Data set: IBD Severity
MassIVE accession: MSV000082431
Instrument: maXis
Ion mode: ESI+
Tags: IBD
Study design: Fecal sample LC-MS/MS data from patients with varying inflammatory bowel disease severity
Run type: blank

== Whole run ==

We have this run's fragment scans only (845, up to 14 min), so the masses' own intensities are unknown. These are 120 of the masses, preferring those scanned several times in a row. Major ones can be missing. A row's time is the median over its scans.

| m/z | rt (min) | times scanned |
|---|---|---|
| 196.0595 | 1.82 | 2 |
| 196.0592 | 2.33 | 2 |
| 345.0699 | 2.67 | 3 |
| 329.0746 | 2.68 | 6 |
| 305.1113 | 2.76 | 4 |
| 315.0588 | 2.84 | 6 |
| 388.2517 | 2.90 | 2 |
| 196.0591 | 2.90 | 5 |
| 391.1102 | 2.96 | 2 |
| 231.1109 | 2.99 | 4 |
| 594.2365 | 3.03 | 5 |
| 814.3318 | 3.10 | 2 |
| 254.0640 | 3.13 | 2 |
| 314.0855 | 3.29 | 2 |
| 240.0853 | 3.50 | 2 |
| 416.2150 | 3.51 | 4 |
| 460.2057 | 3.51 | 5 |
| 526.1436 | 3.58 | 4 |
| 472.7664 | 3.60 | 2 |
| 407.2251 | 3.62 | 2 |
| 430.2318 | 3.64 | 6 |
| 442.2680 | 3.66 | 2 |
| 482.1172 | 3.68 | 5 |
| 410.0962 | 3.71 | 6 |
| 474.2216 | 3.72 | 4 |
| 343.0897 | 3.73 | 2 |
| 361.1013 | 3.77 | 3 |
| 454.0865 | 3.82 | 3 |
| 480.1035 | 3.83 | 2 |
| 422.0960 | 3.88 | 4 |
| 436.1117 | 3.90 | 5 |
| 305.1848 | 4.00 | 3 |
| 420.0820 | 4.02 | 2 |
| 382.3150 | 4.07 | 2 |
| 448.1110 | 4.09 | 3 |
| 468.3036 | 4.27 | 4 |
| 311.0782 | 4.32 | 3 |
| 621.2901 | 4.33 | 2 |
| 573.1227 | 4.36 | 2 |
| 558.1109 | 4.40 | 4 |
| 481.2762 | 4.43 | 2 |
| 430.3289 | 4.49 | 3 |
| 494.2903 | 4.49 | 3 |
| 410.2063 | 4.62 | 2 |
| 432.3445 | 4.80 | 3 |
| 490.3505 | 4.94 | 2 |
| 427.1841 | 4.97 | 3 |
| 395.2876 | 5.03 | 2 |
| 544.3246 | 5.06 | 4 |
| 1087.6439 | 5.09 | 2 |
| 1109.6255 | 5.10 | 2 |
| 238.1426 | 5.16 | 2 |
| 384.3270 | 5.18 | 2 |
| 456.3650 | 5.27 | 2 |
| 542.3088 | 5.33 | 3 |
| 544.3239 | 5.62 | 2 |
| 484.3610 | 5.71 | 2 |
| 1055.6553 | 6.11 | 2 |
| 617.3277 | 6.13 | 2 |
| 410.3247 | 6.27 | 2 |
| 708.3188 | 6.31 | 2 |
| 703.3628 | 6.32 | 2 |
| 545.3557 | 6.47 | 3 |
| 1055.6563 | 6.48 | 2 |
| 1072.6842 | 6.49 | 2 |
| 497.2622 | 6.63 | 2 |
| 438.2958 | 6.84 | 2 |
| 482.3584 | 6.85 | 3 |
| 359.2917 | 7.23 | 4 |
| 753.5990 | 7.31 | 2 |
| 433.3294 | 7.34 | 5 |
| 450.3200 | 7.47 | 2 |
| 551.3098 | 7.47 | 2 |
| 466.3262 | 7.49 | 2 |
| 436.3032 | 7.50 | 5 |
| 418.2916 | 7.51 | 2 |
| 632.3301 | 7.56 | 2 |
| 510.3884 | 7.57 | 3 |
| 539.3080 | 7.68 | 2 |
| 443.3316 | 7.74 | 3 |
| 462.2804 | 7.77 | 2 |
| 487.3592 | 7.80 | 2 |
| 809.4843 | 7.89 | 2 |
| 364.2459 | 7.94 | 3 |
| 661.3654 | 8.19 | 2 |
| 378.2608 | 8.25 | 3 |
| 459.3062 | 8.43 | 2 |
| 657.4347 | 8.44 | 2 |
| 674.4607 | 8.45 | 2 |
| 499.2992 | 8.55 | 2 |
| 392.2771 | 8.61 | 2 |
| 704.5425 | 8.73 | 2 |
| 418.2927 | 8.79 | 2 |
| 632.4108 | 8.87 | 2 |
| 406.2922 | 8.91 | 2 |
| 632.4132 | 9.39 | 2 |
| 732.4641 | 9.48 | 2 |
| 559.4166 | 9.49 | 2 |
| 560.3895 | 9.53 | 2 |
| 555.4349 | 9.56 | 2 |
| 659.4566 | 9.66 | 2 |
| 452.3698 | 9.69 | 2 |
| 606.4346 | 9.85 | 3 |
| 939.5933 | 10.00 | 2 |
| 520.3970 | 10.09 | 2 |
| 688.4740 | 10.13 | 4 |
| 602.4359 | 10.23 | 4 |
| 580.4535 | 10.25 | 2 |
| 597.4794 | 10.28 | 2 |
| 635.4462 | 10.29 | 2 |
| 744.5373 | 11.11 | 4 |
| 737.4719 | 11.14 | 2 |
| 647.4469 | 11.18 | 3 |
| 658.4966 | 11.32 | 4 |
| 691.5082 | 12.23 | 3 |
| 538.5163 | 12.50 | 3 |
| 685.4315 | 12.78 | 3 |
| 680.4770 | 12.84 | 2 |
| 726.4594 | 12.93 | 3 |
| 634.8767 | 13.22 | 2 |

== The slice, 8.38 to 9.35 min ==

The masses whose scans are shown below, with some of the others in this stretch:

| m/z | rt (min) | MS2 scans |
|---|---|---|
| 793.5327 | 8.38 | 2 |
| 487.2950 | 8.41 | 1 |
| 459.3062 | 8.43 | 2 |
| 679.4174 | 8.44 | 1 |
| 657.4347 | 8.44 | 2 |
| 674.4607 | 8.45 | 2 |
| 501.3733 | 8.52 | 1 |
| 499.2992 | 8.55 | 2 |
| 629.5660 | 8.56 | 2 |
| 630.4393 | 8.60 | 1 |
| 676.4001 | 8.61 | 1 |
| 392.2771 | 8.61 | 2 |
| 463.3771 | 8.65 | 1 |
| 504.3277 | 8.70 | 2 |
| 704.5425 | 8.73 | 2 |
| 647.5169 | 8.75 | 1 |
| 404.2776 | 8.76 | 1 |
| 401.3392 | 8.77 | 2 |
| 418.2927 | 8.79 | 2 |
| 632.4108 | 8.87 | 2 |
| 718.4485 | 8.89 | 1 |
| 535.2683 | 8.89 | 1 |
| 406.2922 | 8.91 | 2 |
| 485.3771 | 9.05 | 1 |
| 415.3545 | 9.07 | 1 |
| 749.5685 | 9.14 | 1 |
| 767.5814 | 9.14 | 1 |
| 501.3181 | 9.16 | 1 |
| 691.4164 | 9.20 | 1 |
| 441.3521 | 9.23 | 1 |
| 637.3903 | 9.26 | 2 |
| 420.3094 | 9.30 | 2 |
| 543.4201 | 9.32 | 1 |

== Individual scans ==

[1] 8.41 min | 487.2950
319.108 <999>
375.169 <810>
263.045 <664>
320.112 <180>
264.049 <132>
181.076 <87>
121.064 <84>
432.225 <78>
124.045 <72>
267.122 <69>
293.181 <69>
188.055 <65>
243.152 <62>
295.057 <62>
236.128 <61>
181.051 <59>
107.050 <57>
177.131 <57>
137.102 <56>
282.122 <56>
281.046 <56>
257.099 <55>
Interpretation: Ion formula probably C29H44O4P+. This spectrum alone may not be enough to confirm it. Confidence 0.62.
Assigned peaks:
- 121.064 = C8H9O+
- 263.045 = C13H12O4P+
- 319.108 = C17H20O4P+ (loss of C12H24)
- 375.169 = C21H28O4P+ (loss of C8H16)
Possible structures for C29H43O4P [M+H]+ (probability):
- CC(C)(C)c1cc2c(c(C(C)(C)C)c1)OP(=O)(O)Oc1c(cc(C(C)(C)C)cc1C(C)(C)C)C2: 24%
- CC(C)(C)c1ccc2c(C(C)(C)C)c1Cc1c(C(C)(C)C)ccc(c1C(C)(C)C)OP(=O)(O)O2: 3%
- not listed: 73%

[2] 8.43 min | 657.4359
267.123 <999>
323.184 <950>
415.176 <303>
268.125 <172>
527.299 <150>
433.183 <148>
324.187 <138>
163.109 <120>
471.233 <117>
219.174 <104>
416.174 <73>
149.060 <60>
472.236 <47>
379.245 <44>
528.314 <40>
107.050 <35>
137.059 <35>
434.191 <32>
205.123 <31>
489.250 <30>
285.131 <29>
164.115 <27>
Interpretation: [M+H]+ of C39H60O8; best candidate, uncertain: CC(C)(C)c1cc(CCC(=O)OCC(CO)(CO)COC(=O)CCc2cc(C(C)(C)C)c(O)c(C(C)(C)C)c2)cc(C(C)(C)C)c1O. Confidence 0.64. Likely class: Benzene and substituted derivatives.
Assigned peaks:
- 149.060 = C9H9O2+
- 219.174 = C15H23O+
- 267.123 = C14H19O5+
- 323.184 = C18H27O5+
- 379.245 = C22H35O5+
- 415.176 = C23H27O7+
- 433.183 = C23H29O8+
- 471.233 = C27H35O7+ (loss of C12H26O)
- 527.299 = C31H43O7+ (loss of C8H18O)
Possible structures for C39H60O8 [M+H]+ (probability):
- CC(C)(C)c1cc(CCC(=O)OCC(CO)(CO)COC(=O)CCc2cc(C(C)(C)C)c(O)c(C(C)(C)C)c2)cc(C(C)(C)C)c1O: 64%
- CC(C)(C)c1cc(CCC(=O)OCC(C)(COC(=O)CCc2cc(C(C)(C)C)c(O)c(C(C)(C)C)c2)C(O)O)cc(C(C)(C)C)c1O: 7%
- not listed: 29%

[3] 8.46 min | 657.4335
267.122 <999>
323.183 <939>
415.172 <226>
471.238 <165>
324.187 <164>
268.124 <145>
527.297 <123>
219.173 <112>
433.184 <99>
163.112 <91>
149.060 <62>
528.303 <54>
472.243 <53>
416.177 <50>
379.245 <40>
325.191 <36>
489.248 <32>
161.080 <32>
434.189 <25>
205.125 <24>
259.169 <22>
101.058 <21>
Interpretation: [M+H]+ of C39H60O8; best candidate, uncertain: CC(C)(C)c1cc(CCC(=O)OCC(CO)(CO)COC(=O)CCc2cc(C(C)(C)C)c(O)c(C(C)(C)C)c2)cc(C(C)(C)C)c1O. Confidence 0.65. Likely class: Benzene and substituted derivatives.
Assigned peaks:
- 149.060 = C9H9O2+
- 163.112 = C11H15O+
- 219.173 = C15H23O+
- 267.122 = C14H19O5+
- 323.183 = C18H27O5+
- 379.245 = C22H35O5+
- 415.172 = C23H27O7+
- 433.184 = C23H29O8+
- 471.238 = C27H35O7+ (loss of C12H26O)
- 527.297 = C31H43O7+ (loss of C8H18O)
Possible structures for C39H60O8 [M+H]+ (probability):
- CC(C)(C)c1cc(CCC(=O)OCC(CO)(CO)COC(=O)CCc2cc(C(C)(C)C)c(O)c(C(C)(C)C)c2)cc(C(C)(C)C)c1O: 65%
- CC(C)(C)c1cc(CCC(=O)OCC(C)(COC(=O)CCc2cc(C(C)(C)C)c(O)c(C(C)(C)C)c2)C(O)O)cc(C(C)(C)C)c1O: 7%
- not listed: 28%

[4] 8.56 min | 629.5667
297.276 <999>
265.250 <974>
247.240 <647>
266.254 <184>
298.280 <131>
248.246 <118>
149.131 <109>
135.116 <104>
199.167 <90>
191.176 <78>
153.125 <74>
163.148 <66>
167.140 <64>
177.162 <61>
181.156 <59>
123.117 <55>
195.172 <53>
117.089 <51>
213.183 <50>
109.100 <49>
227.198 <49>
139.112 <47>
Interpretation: Ion formula C38H77O6+; adduct and structure open. Confidence 0.99. Likely class: Fatty Acyls.
Assigned peaks:
- 109.100 = C8H13+
- 117.089 = C6H13O2+
- 123.117 = C9H15+
- 135.116 = C10H15+
- 139.112 = C9H15O+
- 149.131 = C11H17+
- 153.125 = C10H17O+
- 163.148 = C12H19+
- 177.162 = C13H21+
- 181.156 = C12H21O+
- 195.172 = C13H23O+
- 199.167 = C12H23O2+
- 213.183 = C13H25O2+
- 227.198 = C14H27O2+
- 247.240 = C18H31+
- 265.250 = C18H33O+
- 297.276 = C19H37O2+

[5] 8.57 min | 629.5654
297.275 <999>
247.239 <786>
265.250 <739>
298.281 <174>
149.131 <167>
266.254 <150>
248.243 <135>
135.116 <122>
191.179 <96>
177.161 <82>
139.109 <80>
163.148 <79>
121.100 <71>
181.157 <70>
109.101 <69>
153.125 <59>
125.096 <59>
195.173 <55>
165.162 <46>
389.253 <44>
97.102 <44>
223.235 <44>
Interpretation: Ion formula C38H77O6+; adduct and structure open. Confidence 0.99. Likely class: Fatty Acyls.
Assigned peaks:
- 97.102 = C7H13+
- 109.101 = C8H13+
- 121.100 = C9H13+
- 125.096 = C8H13O+
- 135.116 = C10H15+
- 149.131 = C11H17+
- 163.148 = C12H19+
- 165.162 = C12H21+
- 177.161 = C13H21+
- 181.157 = C12H21O+
- 191.179 = C14H23+
- 195.173 = C13H23O+
- 247.239 = C18H31+
- 265.250 = C18H33O+
- 297.275 = C19H37O2+

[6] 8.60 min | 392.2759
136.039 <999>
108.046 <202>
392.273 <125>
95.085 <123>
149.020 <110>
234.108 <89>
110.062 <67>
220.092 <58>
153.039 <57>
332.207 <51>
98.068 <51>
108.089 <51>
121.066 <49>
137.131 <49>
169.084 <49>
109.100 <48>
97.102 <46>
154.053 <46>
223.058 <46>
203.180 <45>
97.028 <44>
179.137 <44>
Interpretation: Ion formula probably C23H38NO4+. Confidence 0.74.
Assigned peaks:
- 95.085 = C7H11+
- 97.028 = C5H5O2+
- 97.102 = C7H13+
- 109.100 = C8H13+
- 136.039 = C7H6NO2+
- 137.131 = C10H17+
- 169.084 = C9H13O3+
- 392.273 = C23H38NO4+ precursor

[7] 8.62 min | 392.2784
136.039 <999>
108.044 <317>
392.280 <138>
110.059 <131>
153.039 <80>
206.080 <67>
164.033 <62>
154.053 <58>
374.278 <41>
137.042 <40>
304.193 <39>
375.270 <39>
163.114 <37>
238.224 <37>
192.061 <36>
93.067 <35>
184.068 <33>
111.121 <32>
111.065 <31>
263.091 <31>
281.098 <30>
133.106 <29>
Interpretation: Likely formula C23H37NO4 ([M+H]+, ion C23H38NO4+). Confidence 0.78.
Assigned peaks:
- 108.044 = C6H6NO+
- 110.059 = C6H8NO+
- 136.039 = C7H6NO2+
- 164.033 = C8H6NO3+
- 206.080 = C11H12NO3+ (loss of C12H26O)
- 392.280 = C23H38NO4+ precursor

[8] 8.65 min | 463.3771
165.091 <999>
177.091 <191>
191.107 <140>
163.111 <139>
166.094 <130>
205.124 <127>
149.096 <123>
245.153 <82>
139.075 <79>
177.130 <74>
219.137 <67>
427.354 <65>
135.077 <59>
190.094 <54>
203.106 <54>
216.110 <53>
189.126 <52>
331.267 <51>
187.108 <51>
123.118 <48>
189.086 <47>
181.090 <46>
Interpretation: Likely formula C29H50O4 ([M+H]+, ion C29H51O4+). Confidence 0.91. Likely class: Prenol lipids.
Assigned peaks:
- 123.118 = C9H15+
- 139.075 = C8H11O2+
- 149.096 = C10H13O+
- 163.111 = C11H15O+
- 165.091 = C10H13O2+
- 177.091 = C11H13O2+
- 189.126 = C13H17O+
- 191.107 = C12H15O2+
- 203.106 = C13H15O2+
- 219.137 = C14H19O2+
- 245.153 = C16H21O2+
- 427.354 = C29H47O2+ (loss of 2 H2O)
Possible structures for C29H50O4 [M+H]+ (probability):
- Cc1c(C)c2c(c(C)c1O)CCC(C)(CCCC(C)CCCC(C)(O)CCCC(C)(C)O)O2: 22%
- Cc1c(C)c2c(c(C)c1O)CCC(C)(CCCC(C)CC(O)CC(C)CCCC(C)(C)O)O2: 5%
- CC1=C(C)C(=O)C(CCC(C)(O)CCCC(C)CCCC(C)CCCC(C)CO)=C(C)C1=O: 4%
- not listed: 69%

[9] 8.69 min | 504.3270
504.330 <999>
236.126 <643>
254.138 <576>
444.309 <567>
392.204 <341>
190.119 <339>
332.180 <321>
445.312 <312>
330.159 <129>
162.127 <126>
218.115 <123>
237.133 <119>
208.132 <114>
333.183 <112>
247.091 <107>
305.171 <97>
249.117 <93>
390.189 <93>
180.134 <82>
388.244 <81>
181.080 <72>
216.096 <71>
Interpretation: Ion formula probably C27H47NNaO6+. Confidence 0.61.
Assigned peaks:
- 162.127 = C11H16N+
- 180.134 = C9H19NNaO+
- 190.119 = C10H17NNaO+
- 208.132 = C12H18NO2+
- 247.091 = C12H16NaO4+
- 254.138 = C13H20NO4+
- 332.180 = C17H27NNaO4+ (loss of C10H20O2)
- 388.244 = C21H35NNaO4+ (loss of C6H12O2)
- 390.189 = C19H29NNaO6+ (loss of C8H18)
- 392.204 = C19H31NNaO6+ (loss of C8H16)
- 504.330 = C27H47NNaO6+ precursor

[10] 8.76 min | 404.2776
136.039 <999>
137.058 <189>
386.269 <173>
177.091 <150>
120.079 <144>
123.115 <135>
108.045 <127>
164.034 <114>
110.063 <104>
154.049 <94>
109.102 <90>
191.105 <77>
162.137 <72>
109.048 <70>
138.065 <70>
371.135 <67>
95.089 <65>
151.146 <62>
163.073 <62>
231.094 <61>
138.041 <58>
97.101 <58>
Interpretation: Ion formula probably C24H38NO4+. Confidence 0.80.
Assigned peaks:
- 97.101 = C7H13+
- 108.045 = C6H6NO+
- 109.048 = C3H9O4+
- 109.102 = C8H13+
- 120.079 = C8H10N+
- 123.115 = C9H15+
- 136.039 = C7H6NO2+
- 137.058 = C8H9O2+
- 151.146 = C11H19+
- 154.049 = C7H8NO3+
- 164.034 = C8H6NO3+
- 177.091 = C11H13O2+
- 191.105 = C12H15O2+
- 386.269 = C24H36NO3+ (loss of H2O)

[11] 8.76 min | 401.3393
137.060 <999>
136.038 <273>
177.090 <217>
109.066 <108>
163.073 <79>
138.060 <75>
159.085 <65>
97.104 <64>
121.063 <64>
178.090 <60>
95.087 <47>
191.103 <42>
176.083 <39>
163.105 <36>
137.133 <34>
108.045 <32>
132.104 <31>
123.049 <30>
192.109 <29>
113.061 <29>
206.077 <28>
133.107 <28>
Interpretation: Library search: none. Formula candidates: C27H45O2+ 0.39.

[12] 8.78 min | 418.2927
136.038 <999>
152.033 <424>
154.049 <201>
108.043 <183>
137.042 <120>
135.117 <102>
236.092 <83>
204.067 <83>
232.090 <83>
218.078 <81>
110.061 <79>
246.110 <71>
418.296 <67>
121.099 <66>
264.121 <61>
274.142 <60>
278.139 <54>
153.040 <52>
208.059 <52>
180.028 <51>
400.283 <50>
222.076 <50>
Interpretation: Ion formula C25H40NO4+; adduct and structure open. Confidence 1.00. Likely class: Benzene and substituted derivatives.
Assigned peaks:
- 108.043 = C6H6NO+
- 121.099 = C9H13+
- 135.117 = C10H15+
- 136.038 = C7H6NO2+
- 152.033 = C7H6NO3+
- 154.049 = C7H8NO3+
- 180.028 = C8H6NO4+
- 208.059 = C10H10NO4+
- 218.078 = C12H12NO3+
- 222.076 = C11H12NO4+ (loss of C14H28)
- 236.092 = C12H14NO4+ (loss of C13H26)
- 246.110 = C14H16NO3+ (loss of C11H24O)
- 264.121 = C14H18NO4+ (loss of C11H22)
- 274.142 = C16H20NO3+ (loss of C9H20O)
- 278.139 = C15H20NO4+ (loss of C10H20)
- 400.283 = C25H38NO3+ (loss of H2O)
- 418.296 = C25H40NO4+ precursor

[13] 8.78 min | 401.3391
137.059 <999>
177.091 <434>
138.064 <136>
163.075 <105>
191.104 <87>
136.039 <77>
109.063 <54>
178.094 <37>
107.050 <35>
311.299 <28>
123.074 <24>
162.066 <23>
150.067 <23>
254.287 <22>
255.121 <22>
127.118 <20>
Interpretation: Ion formula C27H45O2+; adduct and structure open. Confidence 0.99. Likely class: Prenol lipids.
Assigned peaks:
- 109.063 = C7H9O+
- 137.059 = C8H9O2+
- 163.075 = C10H11O2+
- 177.091 = C11H13O2+
- 191.104 = C12H15O2+

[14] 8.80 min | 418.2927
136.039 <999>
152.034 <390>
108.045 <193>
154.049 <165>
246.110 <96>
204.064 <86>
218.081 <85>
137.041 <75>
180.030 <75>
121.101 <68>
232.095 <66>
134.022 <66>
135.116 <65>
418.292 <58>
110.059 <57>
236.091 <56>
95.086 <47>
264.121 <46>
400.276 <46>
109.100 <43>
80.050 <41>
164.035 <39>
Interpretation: Likely formula C25H39NO4 ([M+H]+, ion C25H40NO4+). Confidence 0.98. Likely class: Benzene and substituted derivatives.
Assigned peaks:
- 80.050 = C5H6N+
- 95.086 = C7H11+
- 108.045 = C6H6NO+
- 109.100 = C8H13+
- 110.059 = C6H8NO+
- 121.101 = C9H13+
- 134.022 = C7H4NO2+
- 135.116 = C10H15+
- 136.039 = C7H6NO2+
- 152.034 = C7H6NO3+
- 154.049 = C7H8NO3+
- 180.030 = C8H6NO4+
- 204.064 = C11H10NO3+
- 218.081 = C12H12NO3+
- 232.095 = C13H14NO3+ (loss of C12H26O)
- 236.091 = C12H14NO4+ (loss of C13H26)
- 246.110 = C14H16NO3+ (loss of C11H24O)
- 264.121 = C14H18NO4+ (loss of C11H22)
- 418.292 = C25H40NO4+ precursor

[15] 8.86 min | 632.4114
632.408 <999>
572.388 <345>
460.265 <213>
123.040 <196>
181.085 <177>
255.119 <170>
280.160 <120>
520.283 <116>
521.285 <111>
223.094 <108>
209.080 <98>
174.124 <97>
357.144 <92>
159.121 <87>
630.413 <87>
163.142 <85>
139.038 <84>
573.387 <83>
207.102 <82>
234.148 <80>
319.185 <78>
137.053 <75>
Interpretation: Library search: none. No formula scored well. Precursor loses C2H4O2 to 572.388. By mass alone: 163.142 C7H19N2O2+.

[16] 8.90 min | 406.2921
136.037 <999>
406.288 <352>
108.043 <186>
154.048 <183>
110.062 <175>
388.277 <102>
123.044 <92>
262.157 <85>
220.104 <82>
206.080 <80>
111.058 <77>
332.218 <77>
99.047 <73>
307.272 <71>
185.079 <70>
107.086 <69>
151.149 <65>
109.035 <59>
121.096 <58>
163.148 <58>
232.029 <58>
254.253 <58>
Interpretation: Ion formula probably C24H40NO4+. Confidence 0.80.
Assigned peaks:
- 107.086 = C8H11+
- 108.043 = C6H6NO+
- 123.044 = C7H7O2+
- 136.037 = C7H6NO2+
- 154.048 = C7H8NO3+
- 163.148 = C12H19+
- 185.079 = C9H13O4+
- 206.080 = C11H12NO3+
- 332.218 = C20H30NO3+ (loss of C4H10O)
- 406.288 = C24H40NO4+ precursor

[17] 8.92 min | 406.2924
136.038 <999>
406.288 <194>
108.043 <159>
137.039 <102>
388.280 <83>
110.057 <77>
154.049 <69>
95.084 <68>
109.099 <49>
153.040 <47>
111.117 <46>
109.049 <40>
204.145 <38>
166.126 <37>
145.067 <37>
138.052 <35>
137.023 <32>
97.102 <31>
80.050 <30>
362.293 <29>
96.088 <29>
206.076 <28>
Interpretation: Likely formula C24H39NO4 ([M+H]+, ion C24H40NO4+). Confidence 0.95. Likely class: Benzene and substituted derivatives.
Assigned peaks:
- 95.084 = C7H11+
- 108.043 = C6H6NO+
- 109.099 = C8H13+
- 111.117 = C8H15+
- 136.038 = C7H6NO2+
- 154.049 = C7H8NO3+
- 388.280 = C24H38NO3+ (loss of H2O)
Possible structures for C24H39NO4 [M+H]+ (probability):
- CCCCCCCCCCCCCCCCC(=O)Nc1ccc(O)c(C(=O)O)c1 (in silico): 24%
- not listed: 76%

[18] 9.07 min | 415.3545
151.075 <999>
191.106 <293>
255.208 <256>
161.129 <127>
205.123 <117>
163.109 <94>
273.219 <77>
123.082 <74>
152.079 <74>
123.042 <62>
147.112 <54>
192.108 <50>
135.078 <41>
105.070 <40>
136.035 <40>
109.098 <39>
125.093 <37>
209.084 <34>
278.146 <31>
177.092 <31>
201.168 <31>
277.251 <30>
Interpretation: Ion formula probably C28H47O2+. Confidence 0.87. Likely class: Prenol lipids.
Assigned peaks:
- 105.070 = C8H9+
- 123.042 = C7H7O2+
- 135.078 = C9H11O+
- 151.075 = C9H11O2+
- 191.106 = C12H15O2+
- 205.123 = C13H17O2+
- 255.208 = C19H27+ (loss of C9H20O2)
- 273.219 = C19H29O+ (loss of C9H18O)
Possible structures for C28H46O2 [M+H]+ (probability):
- CC(C)=CCCC(C)CCCC(C)CCCC1(C)CCc2cc(O)c(C)c(C)c2O1: 27%
- CC(C)=CCCC(C)CCCC(C)CCCC1(C)CCc2c(C)c(O)cc(C)c2O1: 13%
- not listed: 60%

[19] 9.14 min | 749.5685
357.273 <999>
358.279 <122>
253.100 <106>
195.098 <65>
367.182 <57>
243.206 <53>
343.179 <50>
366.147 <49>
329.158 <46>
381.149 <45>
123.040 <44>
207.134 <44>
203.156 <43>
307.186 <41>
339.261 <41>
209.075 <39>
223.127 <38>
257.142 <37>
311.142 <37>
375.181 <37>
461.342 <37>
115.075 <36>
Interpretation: Ion formula probably C48H77O6+. This scan alone may not settle the call. Some main peaks are unassigned, so the spectrum may be mixed.

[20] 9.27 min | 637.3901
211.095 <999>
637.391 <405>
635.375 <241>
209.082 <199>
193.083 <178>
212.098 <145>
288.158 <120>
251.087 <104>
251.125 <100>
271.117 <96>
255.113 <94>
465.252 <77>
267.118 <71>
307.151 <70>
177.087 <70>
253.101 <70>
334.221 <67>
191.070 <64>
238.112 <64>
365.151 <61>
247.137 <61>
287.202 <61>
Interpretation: Ion formula probably C35H57O10+. Confidence 0.53.
Assigned peaks:
- 191.070 = C11H11O3+
- 193.083 = C11H13O3+
- 211.095 = C11H15O4+
- 251.125 = C14H19O4+
- 253.101 = C20H13+
- 255.113 = C20H15+
- 271.117 = C13H19O6+
- 287.202 = C19H27O2+
- 307.151 = C17H23O5+
- 637.391 = C35H57O10+ precursor

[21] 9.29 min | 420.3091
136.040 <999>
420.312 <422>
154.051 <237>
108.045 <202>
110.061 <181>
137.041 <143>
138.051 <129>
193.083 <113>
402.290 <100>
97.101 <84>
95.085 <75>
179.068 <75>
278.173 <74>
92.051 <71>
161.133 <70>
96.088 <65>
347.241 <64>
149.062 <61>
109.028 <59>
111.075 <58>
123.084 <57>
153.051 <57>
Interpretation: Likely formula C25H41NO4 ([M+H]+, ion C25H42NO4+). Confidence 0.77. Likely class: Benzene and substituted derivatives.
Assigned peaks:
- 95.085 = C7H11+
- 97.101 = C7H13+
- 108.045 = C6H6NO+
- 109.028 = C6H5O2+
- 110.061 = C6H8NO+
- 136.040 = C7H6NO2+
- 161.133 = C12H17+
- 179.068 = C10H11O3+
- 193.083 = C11H13O3+
- 278.173 = C16H24NO3+ (loss of C9H18O)
- 420.312 = C25H42NO4+ precursor

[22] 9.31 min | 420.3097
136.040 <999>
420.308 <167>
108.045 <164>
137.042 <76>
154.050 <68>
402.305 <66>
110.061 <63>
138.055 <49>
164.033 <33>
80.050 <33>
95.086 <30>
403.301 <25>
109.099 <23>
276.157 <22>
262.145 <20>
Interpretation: [M+H]+ of C25H41NO4; probably 2-hydroxy-5-(octadecanoylamino)benzoic acid, CCCCCCCCCCCCCCCCCC(=O)Nc1ccc(O)c(C(=O)O)c1 or a near isomer. Confidence 0.76. Likely class: Benzene and substituted derivatives.
Assigned peaks:
- 108.045 = C6H6NO+
- 110.061 = C6H8NO+
- 136.040 = C7H6NO2+
- 138.055 = C7H8NO2+
- 154.050 = C7H8NO3+
- 420.308 = C25H42NO4+ precursor

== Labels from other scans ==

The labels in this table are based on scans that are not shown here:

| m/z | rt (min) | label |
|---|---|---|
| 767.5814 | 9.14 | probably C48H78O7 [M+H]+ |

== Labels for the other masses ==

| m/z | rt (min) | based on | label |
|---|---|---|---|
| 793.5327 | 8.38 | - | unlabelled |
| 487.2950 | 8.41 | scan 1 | tentatively C29H44O4P+ |
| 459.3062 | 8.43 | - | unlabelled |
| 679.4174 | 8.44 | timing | probably [M+Na]+ of the molecule that gives 657.4347 (C39H60O8), usually a lab contaminant |
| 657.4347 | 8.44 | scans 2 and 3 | tentatively CC(C)(C)c1cc(CCC(=O)OCC(CO)(CO)COC(=O)CCc2cc(C(C)(C)C)c(O)c(C(C)(C)C)c2)cc(C(C)(C)C)c1O, C39H60O8 [M+H]+, usually a lab contaminant |
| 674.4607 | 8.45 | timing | probably [M+NH4]+ of the molecule that gives 657.4347 (C39H60O8), usually a lab contaminant |
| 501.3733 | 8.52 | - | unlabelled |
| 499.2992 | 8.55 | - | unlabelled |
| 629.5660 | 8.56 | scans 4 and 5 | C38H77O6+ |
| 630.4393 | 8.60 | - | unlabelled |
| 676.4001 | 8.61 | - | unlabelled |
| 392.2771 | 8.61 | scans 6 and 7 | probably C23H37NO4 [M+H]+ |
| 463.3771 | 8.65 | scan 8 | probably C29H50O4 [M+H]+ |
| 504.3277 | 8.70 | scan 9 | tentatively C27H47NNaO6+ |
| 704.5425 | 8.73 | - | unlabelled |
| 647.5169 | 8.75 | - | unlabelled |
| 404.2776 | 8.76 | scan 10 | tentatively C24H38NO4+ |
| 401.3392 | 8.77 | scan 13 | C27H45O2+ |
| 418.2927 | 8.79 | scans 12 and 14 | probably C25H39NO4 [M+H]+ |
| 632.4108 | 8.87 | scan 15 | unlabelled |
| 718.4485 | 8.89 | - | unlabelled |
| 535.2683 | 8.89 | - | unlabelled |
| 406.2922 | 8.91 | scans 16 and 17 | probably C24H39NO4 [M+H]+ |
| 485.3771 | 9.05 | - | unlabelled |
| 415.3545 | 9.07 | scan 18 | tentatively C28H47O2+ |
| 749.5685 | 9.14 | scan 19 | tentatively C48H77O6+ (the spectrum may be mixed) |
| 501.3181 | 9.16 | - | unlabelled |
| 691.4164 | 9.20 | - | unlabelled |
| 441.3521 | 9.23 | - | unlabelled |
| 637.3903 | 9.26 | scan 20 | tentatively C35H57O10+ |
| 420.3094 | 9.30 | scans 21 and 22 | likely 2-hydroxy-5-(octadecanoylamino)benzoic acid or an isomer, C25H41NO4 [M+H]+ |
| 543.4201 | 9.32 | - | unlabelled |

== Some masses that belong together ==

- At 8.44 min, 3 masses probably come from one molecule, tentatively CC(C)(C)c1cc(CCC(=O)OCC(CO)(CO)COC(=O)CCc2cc(C(C)(C)C)c(O)c(C(C)(C)C)c2)cc(C(C)(C)C)c1O (C39H60O8), usually a lab contaminant: 657.4347 [M+H]+, 679.4174 [M+Na]+ and 674.4607 [M+NH4]+.